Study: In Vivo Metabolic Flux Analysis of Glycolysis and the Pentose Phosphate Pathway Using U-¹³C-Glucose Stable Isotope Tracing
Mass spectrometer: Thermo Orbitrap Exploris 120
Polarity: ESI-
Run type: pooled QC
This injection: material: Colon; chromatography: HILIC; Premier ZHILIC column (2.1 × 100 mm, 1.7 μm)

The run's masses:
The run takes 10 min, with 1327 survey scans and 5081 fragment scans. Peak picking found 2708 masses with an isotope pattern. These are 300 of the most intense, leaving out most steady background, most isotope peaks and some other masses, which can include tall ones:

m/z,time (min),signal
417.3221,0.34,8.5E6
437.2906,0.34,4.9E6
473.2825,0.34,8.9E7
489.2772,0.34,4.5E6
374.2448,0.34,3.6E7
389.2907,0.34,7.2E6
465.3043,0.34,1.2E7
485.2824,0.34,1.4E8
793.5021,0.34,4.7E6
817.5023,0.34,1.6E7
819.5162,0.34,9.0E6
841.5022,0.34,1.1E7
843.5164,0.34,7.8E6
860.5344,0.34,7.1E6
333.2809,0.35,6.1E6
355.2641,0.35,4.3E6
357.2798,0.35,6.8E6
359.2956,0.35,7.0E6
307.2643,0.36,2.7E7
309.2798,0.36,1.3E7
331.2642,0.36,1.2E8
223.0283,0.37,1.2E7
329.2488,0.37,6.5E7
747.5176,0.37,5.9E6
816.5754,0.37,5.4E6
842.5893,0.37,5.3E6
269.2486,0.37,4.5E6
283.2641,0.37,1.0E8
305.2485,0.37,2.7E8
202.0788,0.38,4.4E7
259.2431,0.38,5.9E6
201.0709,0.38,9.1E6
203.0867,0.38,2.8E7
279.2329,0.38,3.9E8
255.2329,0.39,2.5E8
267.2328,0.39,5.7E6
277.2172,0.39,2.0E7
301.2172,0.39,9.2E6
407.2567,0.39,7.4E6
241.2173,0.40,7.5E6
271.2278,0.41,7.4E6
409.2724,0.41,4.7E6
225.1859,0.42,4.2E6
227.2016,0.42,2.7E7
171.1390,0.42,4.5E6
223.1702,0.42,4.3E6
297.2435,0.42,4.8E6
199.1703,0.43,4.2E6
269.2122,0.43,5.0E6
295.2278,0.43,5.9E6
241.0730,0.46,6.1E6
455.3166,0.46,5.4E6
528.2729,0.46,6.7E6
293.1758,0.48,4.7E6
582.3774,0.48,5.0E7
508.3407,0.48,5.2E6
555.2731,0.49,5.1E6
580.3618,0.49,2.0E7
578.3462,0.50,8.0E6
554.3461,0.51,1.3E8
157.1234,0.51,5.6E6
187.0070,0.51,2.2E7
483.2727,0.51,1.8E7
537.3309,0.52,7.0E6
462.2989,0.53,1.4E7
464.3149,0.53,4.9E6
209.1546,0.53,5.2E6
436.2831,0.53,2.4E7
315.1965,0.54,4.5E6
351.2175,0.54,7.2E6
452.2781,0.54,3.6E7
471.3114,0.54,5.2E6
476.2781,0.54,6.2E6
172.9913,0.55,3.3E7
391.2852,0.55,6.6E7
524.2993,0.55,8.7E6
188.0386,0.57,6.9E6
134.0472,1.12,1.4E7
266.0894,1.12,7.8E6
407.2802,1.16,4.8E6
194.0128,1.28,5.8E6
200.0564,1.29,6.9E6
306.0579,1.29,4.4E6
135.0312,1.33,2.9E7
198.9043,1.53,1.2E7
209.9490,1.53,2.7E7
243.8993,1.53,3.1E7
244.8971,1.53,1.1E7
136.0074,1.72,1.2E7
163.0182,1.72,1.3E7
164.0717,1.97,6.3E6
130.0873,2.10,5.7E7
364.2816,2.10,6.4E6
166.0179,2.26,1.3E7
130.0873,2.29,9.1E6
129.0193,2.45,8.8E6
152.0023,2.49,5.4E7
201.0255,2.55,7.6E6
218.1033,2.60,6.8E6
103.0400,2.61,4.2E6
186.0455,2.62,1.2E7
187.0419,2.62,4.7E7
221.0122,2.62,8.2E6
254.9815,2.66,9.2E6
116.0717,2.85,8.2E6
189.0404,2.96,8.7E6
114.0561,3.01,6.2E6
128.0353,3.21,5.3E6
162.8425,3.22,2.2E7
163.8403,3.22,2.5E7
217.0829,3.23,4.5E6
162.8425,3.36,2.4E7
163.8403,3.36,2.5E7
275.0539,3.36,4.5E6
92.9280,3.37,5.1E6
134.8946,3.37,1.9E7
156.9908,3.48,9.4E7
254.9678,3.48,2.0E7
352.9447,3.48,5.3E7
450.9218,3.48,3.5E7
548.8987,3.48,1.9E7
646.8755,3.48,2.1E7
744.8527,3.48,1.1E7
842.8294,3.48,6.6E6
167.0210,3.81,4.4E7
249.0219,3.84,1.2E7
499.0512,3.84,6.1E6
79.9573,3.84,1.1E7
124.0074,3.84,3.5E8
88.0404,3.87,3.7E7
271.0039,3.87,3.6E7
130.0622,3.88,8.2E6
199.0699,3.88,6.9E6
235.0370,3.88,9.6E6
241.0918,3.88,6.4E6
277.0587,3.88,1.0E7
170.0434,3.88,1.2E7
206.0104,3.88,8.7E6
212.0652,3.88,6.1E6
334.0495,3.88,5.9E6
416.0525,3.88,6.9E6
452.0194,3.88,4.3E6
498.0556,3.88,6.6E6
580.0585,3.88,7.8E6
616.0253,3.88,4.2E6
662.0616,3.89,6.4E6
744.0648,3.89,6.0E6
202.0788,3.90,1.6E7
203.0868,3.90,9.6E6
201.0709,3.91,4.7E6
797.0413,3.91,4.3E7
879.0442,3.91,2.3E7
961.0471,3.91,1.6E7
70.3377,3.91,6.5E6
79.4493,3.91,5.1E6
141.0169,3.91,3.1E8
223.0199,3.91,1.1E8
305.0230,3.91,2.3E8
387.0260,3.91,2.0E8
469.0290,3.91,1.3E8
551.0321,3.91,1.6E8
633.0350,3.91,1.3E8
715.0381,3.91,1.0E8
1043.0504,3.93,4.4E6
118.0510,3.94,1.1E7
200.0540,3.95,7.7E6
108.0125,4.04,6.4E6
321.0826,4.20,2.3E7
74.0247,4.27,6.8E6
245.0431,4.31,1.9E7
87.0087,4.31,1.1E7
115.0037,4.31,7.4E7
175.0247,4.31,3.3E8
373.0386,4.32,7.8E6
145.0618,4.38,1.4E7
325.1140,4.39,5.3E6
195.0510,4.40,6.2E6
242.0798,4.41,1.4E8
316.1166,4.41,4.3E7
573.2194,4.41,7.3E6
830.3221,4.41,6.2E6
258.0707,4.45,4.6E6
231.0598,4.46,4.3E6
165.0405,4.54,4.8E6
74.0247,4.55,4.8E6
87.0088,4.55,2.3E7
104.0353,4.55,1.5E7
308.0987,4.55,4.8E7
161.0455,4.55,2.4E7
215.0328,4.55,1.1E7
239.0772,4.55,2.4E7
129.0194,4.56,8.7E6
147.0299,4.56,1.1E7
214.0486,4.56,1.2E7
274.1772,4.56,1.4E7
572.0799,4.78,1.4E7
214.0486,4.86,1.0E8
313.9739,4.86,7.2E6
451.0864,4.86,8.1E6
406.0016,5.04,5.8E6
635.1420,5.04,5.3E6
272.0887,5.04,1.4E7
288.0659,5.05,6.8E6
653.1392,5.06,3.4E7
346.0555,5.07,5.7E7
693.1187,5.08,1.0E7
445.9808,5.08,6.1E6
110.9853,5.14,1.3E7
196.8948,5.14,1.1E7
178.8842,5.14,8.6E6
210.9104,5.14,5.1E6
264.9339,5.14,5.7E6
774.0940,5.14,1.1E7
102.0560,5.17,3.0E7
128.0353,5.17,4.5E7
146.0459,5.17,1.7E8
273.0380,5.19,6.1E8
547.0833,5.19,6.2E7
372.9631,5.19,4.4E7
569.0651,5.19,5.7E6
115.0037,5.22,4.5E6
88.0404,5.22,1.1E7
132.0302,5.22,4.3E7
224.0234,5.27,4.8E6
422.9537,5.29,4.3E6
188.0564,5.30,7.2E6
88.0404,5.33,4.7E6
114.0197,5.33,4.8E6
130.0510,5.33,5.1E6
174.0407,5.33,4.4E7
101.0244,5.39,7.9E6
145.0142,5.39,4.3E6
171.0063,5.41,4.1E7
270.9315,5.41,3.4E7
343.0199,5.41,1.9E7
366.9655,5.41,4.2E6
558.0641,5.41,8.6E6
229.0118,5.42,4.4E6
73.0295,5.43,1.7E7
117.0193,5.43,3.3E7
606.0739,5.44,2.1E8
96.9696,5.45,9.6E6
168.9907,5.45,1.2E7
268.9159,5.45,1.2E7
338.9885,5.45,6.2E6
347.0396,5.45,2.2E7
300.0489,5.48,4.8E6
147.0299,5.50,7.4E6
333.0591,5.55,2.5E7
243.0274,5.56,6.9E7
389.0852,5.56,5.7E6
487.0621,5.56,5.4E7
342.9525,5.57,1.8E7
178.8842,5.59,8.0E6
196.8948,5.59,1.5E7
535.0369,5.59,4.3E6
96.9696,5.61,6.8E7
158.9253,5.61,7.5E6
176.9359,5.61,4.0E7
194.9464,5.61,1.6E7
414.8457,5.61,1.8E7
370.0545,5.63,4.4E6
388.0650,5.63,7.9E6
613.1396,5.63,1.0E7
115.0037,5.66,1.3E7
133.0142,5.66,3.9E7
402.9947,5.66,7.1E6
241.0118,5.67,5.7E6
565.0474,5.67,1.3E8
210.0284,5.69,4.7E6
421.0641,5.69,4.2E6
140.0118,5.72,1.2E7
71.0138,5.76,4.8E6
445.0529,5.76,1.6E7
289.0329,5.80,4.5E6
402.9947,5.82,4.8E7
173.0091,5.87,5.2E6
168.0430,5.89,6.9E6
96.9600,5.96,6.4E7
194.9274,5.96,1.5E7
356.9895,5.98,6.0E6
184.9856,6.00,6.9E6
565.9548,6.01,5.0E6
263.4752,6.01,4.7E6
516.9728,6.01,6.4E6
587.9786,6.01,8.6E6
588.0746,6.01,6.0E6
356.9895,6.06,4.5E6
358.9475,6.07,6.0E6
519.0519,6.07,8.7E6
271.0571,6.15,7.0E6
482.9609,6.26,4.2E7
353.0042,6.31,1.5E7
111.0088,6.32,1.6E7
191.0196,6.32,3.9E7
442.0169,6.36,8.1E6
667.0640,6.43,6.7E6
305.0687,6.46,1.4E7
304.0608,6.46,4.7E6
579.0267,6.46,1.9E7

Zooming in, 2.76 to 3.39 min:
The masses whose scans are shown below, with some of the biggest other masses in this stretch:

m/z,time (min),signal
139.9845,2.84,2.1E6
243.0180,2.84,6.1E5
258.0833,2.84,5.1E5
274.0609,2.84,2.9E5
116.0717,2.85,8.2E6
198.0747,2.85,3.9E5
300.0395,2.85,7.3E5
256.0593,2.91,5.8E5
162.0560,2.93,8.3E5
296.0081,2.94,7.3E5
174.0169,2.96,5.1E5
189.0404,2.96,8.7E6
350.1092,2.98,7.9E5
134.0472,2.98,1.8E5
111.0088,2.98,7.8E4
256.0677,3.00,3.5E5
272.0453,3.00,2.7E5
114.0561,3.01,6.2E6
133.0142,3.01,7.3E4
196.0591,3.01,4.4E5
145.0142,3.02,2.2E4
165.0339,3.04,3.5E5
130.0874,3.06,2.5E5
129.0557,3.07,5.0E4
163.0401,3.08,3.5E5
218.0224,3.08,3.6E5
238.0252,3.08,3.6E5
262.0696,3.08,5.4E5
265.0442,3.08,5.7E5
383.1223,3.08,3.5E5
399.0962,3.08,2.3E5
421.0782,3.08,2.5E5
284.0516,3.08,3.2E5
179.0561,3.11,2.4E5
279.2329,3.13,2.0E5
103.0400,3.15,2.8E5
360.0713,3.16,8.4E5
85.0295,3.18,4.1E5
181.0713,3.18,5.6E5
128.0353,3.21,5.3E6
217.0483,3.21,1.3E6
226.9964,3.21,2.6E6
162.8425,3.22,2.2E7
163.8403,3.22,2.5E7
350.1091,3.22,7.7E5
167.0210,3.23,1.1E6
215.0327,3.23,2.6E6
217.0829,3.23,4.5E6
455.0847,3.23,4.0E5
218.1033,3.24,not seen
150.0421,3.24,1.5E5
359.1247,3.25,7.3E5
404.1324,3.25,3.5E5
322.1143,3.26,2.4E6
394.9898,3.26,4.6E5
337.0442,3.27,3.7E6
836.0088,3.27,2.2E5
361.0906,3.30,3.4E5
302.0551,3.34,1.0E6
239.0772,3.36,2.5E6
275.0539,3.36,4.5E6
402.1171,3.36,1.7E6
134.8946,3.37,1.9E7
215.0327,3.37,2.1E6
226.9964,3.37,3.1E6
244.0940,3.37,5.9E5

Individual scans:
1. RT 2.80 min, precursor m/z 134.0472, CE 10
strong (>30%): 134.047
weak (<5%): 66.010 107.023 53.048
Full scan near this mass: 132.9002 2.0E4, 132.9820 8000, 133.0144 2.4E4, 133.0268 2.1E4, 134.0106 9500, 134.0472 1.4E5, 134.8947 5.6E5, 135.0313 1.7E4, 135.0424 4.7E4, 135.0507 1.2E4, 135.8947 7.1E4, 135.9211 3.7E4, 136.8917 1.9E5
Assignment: Composition C5H4N5-; not identified further.

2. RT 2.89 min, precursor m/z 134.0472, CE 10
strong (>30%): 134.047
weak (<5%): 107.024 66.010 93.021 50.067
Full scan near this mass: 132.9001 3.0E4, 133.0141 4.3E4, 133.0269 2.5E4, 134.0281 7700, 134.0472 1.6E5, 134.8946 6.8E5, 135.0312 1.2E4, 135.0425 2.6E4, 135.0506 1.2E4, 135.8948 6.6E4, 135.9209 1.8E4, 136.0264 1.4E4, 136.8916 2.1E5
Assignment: Composition C5H4N5-; not identified further.

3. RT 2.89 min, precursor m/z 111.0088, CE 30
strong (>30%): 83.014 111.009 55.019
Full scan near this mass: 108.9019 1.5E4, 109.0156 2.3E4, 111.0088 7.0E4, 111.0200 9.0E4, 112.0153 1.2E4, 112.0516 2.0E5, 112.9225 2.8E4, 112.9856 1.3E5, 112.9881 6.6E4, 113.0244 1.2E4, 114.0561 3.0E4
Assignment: C5H3O3-; most likely C5H4O3 as [M-H]-. No structure assigned.
Peaks:
  55.019: C3H3O-
  83.014: C4H3O2-
  111.009: C5H3O3- (precursor)
Possible structures for C5H4O3 [M-H]- (probability):
  3-hydroxy-2H-pyran-2-one, O=c1occcc1O 0.07
  2-hydroxyfuran-3-carbaldehyde, O=Cc1ccoc1O 0.06
  5-hydroxyfuran-2-carbaldehyde, O=Cc1ccc(O)o1 0.06
  3-hydroxyfuran-2-carbaldehyde, O=Cc1occc1O 0.04
  5-hydroxycyclopent-3-ene-1,2-dione, O=C1C=CC(O)C1=O (in silico) 0.04
  other 0.73

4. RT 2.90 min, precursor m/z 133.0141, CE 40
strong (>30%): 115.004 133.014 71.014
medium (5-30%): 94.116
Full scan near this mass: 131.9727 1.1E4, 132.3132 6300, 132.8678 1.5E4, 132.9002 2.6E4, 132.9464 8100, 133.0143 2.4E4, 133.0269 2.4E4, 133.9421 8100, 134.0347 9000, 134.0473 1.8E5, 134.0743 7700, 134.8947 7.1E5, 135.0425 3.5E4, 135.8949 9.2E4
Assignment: Composition C4H5O5-; not identified further.
Peaks:
  71.014: C3H3O2-
  115.004: C4H3O4-
  133.014: C4H5O5- (precursor)

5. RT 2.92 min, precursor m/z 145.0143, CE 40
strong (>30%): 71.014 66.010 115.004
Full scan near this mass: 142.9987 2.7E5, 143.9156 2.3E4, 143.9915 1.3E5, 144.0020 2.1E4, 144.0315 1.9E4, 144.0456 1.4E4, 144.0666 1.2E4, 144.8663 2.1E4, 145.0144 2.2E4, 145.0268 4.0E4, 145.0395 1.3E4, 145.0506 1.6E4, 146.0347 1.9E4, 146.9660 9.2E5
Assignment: Composition C5H5O5-; not identified further.
Peaks:
  71.014: C3H3O2-
  115.004: C4H3O4-

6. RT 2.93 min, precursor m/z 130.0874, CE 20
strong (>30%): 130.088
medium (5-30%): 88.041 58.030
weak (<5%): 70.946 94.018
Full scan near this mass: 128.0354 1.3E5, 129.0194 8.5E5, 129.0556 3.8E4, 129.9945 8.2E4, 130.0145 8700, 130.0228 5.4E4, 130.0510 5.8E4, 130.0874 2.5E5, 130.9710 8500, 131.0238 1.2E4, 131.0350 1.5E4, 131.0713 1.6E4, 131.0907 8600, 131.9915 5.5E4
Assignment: Composition C6H12NO2-; not identified further.
Peaks:
  58.030: C2H4NO-
  88.041: C3H6NO2-
  130.088: C6H12NO2- (precursor)

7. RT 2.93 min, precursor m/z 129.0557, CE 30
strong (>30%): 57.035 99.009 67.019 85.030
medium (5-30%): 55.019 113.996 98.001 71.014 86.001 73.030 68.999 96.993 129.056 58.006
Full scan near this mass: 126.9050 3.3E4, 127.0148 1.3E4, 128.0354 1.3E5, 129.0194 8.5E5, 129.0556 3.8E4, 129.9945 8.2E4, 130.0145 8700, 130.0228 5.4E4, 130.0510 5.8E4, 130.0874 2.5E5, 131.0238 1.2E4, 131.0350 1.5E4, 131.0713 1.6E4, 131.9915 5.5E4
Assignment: Composition C6H9O3-; not identified further.
Peaks:
  55.019: C3H3O-
  57.035: C3H5O-
  67.019: C4H3O-
  68.999: C3HO2-
  71.014: C3H3O2-
  73.030: C3H5O2-
  85.030: C4H5O2-
  99.009: C4H3O3-
  129.056: C6H9O3- (precursor)

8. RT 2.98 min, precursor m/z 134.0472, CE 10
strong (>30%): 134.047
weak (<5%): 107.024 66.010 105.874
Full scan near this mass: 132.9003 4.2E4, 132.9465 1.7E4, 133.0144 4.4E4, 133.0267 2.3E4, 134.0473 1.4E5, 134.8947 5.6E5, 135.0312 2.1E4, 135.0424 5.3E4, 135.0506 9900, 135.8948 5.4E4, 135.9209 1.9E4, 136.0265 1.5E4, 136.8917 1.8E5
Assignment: Composition C5H4N5-; not identified further.

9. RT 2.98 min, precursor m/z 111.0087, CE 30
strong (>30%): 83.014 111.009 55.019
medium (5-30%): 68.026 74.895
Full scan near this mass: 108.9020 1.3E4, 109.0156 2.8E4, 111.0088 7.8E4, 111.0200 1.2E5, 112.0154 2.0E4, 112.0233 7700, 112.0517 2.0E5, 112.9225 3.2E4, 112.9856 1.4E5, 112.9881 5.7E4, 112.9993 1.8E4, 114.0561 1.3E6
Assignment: C5H3O3-; most likely C5H4O3 as [M-H]-. No structure assigned.
Peaks:
  55.019: C3H3O-
  83.014: C4H3O2-
  111.009: C5H3O3- (precursor)
Possible structures for C5H4O3 [M-H]- (probability):
  3-hydroxy-2H-pyran-2-one, O=c1occcc1O 0.13
  2-hydroxyfuran-3-carbaldehyde, O=Cc1ccoc1O 0.06
  5-hydroxyfuran-2-carbaldehyde, O=Cc1ccc(O)o1 0.06
  3-hydroxyfuran-2-carbaldehyde, O=Cc1occc1O 0.04
  5-hydroxycyclopent-3-ene-1,2-dione, O=C1C=CC(O)C1=O (in silico) 0.04
  other 0.67

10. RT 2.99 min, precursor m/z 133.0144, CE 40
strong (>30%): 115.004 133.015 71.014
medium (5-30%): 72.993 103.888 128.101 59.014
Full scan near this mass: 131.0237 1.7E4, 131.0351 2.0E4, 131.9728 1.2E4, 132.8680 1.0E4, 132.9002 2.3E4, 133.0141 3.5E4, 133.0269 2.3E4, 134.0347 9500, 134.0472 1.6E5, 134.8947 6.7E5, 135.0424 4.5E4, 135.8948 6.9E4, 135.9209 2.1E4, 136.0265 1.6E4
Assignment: Composition C4H5O5-; not identified further.
Peaks:
  59.014: C2H3O2-
  71.014: C3H3O2-
  72.993: C2HO3-
  115.004: C4H3O4-
  133.015: C4H5O5- (precursor)

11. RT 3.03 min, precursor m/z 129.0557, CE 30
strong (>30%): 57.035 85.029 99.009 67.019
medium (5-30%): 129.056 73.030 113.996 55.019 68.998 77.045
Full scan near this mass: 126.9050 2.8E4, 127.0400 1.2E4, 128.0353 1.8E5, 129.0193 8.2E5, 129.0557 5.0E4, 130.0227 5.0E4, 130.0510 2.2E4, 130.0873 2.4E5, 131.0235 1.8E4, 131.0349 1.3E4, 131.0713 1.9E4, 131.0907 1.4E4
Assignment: Composition C6H9O3-; not identified further.
Peaks:
  55.019: C3H3O-
  57.035: C3H5O-
  67.019: C4H3O-
  68.998: C3HO2-
  73.030: C3H5O2-
  85.029: C4H5O2-
  99.009: C4H3O3-
  129.056: C6H9O3- (precursor)

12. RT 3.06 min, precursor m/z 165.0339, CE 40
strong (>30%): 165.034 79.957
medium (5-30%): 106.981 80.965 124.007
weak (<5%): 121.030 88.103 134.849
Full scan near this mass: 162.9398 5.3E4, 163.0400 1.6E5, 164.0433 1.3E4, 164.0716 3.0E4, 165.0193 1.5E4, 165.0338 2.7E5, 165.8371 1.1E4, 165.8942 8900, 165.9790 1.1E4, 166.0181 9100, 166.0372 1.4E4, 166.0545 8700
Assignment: C4H9N2O3S-; most likely C4H10N2O3S as [M-H]-. No structure assigned. Likely class: Organic sulfonic acids and derivatives.
Peaks:
  80.965: HO3S-
  106.981: C2H3O3S-
  124.007: C2H6NO3S-
  165.034: C4H9N2O3S- (precursor)
Possible structures for C4H10N2O3S [M-H]- (probability):
  CC(N)=NCCS(=O)(=O)O (in silico) 0.15
  NC=CNCCS(=O)(=O)O (in silico) 0.05
  other 0.80

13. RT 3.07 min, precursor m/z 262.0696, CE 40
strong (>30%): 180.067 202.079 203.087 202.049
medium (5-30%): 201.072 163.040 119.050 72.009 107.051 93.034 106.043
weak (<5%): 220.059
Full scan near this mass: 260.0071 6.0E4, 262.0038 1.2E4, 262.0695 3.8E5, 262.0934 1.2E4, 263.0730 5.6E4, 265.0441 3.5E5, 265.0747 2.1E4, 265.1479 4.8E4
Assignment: Losses from the precursor: C2H4O2 to 202.049. Fragments with one fitting formula: 107.051 C7H7O-, 93.034 C6H5O-, 72.009 C2H2NO2-.

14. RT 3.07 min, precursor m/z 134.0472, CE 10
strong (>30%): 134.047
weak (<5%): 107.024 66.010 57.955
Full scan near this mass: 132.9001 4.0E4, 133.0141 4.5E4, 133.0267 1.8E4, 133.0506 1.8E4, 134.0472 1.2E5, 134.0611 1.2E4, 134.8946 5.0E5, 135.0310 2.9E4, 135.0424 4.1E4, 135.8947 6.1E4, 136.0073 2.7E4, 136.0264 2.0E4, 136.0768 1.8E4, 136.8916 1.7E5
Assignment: Composition C5H4N5-; not identified further.

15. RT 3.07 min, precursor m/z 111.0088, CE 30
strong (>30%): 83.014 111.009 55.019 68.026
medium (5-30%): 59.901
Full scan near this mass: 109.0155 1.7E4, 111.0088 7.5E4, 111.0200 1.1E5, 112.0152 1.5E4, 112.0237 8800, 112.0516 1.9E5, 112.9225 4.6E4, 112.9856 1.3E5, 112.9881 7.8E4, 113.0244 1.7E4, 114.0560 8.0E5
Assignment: C5H3O3-; most likely C5H4O3 as [M-H]-. No structure assigned.
Peaks:
  55.019: C3H3O-
  83.014: C4H3O2-
  111.009: C5H3O3- (precursor)
Possible structures for C5H4O3 [M-H]- (probability):
  3-hydroxy-2H-pyran-2-one, O=c1occcc1O 0.13
  2-hydroxyfuran-3-carbaldehyde, O=Cc1ccoc1O 0.06
  5-hydroxyfuran-2-carbaldehyde, O=Cc1ccc(O)o1 0.06
  3-hydroxyfuran-2-carbaldehyde, O=Cc1occc1O 0.04
  5-hydroxycyclopent-3-ene-1,2-dione, O=C1C=CC(O)C1=O (in silico) 0.04
  other 0.67

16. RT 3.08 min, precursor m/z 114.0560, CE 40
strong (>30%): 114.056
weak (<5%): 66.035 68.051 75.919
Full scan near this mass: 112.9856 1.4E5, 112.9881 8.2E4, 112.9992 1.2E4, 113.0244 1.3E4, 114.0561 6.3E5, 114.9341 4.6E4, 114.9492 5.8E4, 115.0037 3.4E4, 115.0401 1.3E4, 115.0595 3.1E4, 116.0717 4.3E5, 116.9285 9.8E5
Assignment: Composition C5H8NO2-; not identified further.
Peaks:
  66.035: C4H4N-
  68.051: C4H6N-
  114.056: C5H8NO2- (precursor)

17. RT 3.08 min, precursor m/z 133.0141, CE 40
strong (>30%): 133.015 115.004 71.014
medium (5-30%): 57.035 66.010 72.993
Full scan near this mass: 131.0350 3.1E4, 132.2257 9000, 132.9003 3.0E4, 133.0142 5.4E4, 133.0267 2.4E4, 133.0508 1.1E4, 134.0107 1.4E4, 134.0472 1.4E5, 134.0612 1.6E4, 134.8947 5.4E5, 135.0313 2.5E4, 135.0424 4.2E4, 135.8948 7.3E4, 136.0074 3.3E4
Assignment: Composition C4H5O5-; not identified further.
Peaks:
  71.014: C3H3O2-
  72.993: C2HO3-
  115.004: C4H3O4-
  133.015: C4H5O5- (precursor)

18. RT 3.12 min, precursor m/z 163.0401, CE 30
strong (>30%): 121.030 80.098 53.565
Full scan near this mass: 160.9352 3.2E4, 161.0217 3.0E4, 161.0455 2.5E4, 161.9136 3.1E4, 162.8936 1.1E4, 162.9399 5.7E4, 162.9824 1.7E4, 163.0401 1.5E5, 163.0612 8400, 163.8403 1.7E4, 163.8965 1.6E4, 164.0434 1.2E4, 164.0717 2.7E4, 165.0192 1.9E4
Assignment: Composition C9H7O3-; not identified further. This scan alone may not settle the call. Much of the strong signal is not assigned to this ion.

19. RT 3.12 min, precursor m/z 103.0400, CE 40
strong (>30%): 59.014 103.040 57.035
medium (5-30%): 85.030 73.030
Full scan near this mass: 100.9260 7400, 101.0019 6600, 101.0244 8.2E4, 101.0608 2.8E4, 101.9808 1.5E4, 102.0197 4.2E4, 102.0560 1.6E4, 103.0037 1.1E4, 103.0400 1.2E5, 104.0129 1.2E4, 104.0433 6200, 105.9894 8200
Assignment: Composition C4H7O3-; not identified further.
Peaks:
  57.035: C3H5O-
  59.014: C2H3O2-
  73.030: C3H5O2-
  85.030: C4H5O2-
  103.040: C4H7O3- (precursor)

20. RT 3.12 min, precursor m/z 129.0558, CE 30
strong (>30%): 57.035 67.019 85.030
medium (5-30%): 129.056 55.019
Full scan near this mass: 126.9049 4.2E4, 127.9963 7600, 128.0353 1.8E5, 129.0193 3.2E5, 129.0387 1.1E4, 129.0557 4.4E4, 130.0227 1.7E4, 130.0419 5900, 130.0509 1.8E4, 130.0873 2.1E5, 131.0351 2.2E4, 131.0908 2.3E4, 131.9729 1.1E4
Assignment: Composition C6H9O3-; not identified further.
Peaks:
  55.019: C3H3O-
  57.035: C3H5O-
  67.019: C4H3O-
  85.030: C4H5O2-
  129.056: C6H9O3- (precursor)

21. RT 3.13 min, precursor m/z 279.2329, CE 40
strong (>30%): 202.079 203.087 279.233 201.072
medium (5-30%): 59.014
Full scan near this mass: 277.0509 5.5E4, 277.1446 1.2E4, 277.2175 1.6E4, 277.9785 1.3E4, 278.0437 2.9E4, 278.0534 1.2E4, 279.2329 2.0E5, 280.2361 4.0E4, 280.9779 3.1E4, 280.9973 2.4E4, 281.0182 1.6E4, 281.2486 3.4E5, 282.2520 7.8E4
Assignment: Ion formula probably C18H31O2-. Much of the strong signal is not assigned to this ion.

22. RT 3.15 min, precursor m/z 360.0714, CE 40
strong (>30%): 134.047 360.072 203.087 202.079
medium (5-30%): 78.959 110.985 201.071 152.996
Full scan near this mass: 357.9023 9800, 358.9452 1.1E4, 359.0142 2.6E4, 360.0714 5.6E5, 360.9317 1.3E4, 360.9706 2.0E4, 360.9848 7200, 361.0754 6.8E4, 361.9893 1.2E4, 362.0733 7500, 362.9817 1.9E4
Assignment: [M-H]- of C11H16N5O7P; best candidate, uncertain: COP(=O)(O)OCC1OC(n2cnc3c(N)ncnc32)C(O)C1O.
Peaks:
  78.959: O3P-
  110.985: CH4O4P-
  134.047: C5H4N5-
  152.996: C3H6O5P-
  360.072: C11H15N5O7P- (precursor)
Possible structures for C11H16N5O7P [M-H]- (probability):
  COP(=O)(O)OCC1OC(n2cnc3c(N)ncnc32)C(O)C1O 0.57
  other 0.43

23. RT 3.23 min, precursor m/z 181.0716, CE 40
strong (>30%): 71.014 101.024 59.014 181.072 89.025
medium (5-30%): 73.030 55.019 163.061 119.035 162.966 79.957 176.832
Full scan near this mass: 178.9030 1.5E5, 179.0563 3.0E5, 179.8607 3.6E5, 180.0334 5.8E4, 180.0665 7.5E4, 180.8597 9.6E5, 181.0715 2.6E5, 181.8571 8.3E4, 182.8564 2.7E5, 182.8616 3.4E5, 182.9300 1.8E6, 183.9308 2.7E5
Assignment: Tentative: Mannitol (C6H14O6, [M-H]-), OCC(O)C(O)C(O)C(O)CO, or a close isomer.
Peaks:
  59.014: C2H3O2-
  71.014: C3H3O2-
  73.030: C3H5O2-
  89.025: C3H5O3-
  101.024: C4H5O3-
  119.035: C4H7O4-
  163.061: C6H11O5-
  181.072: C6H13O6- (precursor)

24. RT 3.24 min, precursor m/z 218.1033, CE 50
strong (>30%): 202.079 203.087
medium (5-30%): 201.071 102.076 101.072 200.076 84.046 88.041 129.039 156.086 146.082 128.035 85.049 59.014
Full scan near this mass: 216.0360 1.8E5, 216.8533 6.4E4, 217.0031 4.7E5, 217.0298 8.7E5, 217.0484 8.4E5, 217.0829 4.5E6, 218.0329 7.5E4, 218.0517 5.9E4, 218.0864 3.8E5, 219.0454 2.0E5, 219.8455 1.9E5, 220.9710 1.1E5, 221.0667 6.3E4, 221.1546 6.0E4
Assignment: Composition C9H16NO5-; not identified further. Much of the strong signal is not assigned to this ion.

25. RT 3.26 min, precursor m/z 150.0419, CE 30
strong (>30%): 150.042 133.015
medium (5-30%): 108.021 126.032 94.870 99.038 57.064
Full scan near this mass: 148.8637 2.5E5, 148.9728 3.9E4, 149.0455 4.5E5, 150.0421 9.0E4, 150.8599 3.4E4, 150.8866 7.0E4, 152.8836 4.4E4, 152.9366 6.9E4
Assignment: Losses from the precursor: NH3 to 133.015.

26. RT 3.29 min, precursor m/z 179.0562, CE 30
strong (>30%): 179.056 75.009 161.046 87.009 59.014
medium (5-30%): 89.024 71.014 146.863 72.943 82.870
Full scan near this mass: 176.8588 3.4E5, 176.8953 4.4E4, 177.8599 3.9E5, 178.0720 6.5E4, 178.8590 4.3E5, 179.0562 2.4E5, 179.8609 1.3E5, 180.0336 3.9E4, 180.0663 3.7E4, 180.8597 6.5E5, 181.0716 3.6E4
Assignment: Composition C6H11O6-; not identified further.
Peaks:
  59.014: C2H3O2-
  71.014: C3H3O2-
  75.009: C2H3O3-
  87.009: C3H3O3-
  89.024: C3H5O3-
  161.046: C6H9O5-
  179.056: C6H11O6- (precursor)

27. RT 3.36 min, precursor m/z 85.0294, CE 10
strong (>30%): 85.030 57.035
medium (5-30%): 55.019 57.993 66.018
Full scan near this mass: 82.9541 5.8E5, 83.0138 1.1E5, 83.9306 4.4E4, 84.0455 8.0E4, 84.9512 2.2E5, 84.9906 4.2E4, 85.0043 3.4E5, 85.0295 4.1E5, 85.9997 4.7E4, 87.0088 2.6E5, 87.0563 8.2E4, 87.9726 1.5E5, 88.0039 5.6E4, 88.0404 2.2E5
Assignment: C4H5O2-; most likely C4H6O2 as [M-H]-. No structure assigned.
Peaks:
  55.019: C3H3O-
  57.035: C3H5O-
  85.030: C4H5O2- (precursor)
Possible structures for C4H6O2 [M-H]- (probability):
  Methacrylic acid, C=C(C)C(=O)O 0.32
  Crotonic acid, CC=CC(=O)O 0.14
  other 0.54

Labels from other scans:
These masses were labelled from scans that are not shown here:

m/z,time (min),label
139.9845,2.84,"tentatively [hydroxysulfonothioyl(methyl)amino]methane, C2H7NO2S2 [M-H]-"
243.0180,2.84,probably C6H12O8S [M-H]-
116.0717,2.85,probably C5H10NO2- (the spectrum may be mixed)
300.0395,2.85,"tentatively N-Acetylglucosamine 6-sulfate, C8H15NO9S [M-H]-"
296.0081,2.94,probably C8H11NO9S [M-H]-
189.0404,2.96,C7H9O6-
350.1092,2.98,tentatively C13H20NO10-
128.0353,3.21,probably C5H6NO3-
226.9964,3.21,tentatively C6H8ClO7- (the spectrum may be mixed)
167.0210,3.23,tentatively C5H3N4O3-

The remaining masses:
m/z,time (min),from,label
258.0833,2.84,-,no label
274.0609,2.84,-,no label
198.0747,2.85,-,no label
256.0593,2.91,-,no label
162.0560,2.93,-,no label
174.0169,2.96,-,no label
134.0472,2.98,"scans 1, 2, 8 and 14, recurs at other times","C5H4N5- (perhaps background, or a peak's tail)"
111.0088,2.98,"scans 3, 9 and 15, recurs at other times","probably C5H4O3 [M-H]- (perhaps background, or a peak's tail)"
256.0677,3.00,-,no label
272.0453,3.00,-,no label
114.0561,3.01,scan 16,C5H8NO2-
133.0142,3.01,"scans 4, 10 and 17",C4H5O5-
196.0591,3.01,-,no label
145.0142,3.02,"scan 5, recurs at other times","C5H5O5- (perhaps background, or a peak's tail)"
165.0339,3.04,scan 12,probably C4H10N2O3S [M-H]-
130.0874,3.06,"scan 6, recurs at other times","C6H12NO2- (perhaps background, or a peak's tail)"
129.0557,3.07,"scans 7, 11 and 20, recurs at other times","C6H9O3- (perhaps background, or a peak's tail)"
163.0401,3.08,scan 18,probably C9H7O3- (the spectrum may be mixed)
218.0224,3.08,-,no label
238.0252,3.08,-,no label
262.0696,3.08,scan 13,no label
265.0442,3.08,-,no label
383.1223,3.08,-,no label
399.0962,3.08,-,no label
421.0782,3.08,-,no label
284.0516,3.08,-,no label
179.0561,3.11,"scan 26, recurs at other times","C6H11O6- (perhaps background, or a peak's tail)"
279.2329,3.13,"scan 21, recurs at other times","tentatively C18H31O2- (the spectrum may be mixed) (perhaps background, or a peak's tail)"
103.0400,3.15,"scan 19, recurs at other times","C4H7O3- (perhaps background, or a peak's tail)"
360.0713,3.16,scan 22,"tentatively COP(=O)(O)OCC1OC(n2cnc3c(N)ncnc32)C(O)C1O, C11H16N5O7P [M-H]-"
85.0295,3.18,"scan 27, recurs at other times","probably C4H6O2 [M-H]- (perhaps background, or a peak's tail)"
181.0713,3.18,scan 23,"tentatively Mannitol or an isomer, C6H14O6 [M-H]-"
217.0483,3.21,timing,probably [M+Cl]- of the molecule that gives 181.0713 (tentatively Mannitol or an isomer)
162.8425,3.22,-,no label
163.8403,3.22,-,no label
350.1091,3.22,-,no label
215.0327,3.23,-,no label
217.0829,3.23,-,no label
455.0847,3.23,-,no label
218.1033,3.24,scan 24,"probably C9H16NO5- (the spectrum may be mixed) (not in the survey scan, so doubtful)"
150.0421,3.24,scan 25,no label
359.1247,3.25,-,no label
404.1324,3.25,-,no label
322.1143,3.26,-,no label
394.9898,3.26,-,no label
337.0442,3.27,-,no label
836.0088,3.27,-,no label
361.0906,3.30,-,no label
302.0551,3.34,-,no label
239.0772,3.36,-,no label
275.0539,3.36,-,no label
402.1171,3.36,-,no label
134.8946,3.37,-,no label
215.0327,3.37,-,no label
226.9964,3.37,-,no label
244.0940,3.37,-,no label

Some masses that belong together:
- At 3.18 min, 2 masses probably come from one molecule, tentatively Mannitol or an isomer (C6H14O6): 181.0713 [M-H]- and 217.0483 [M+Cl]-.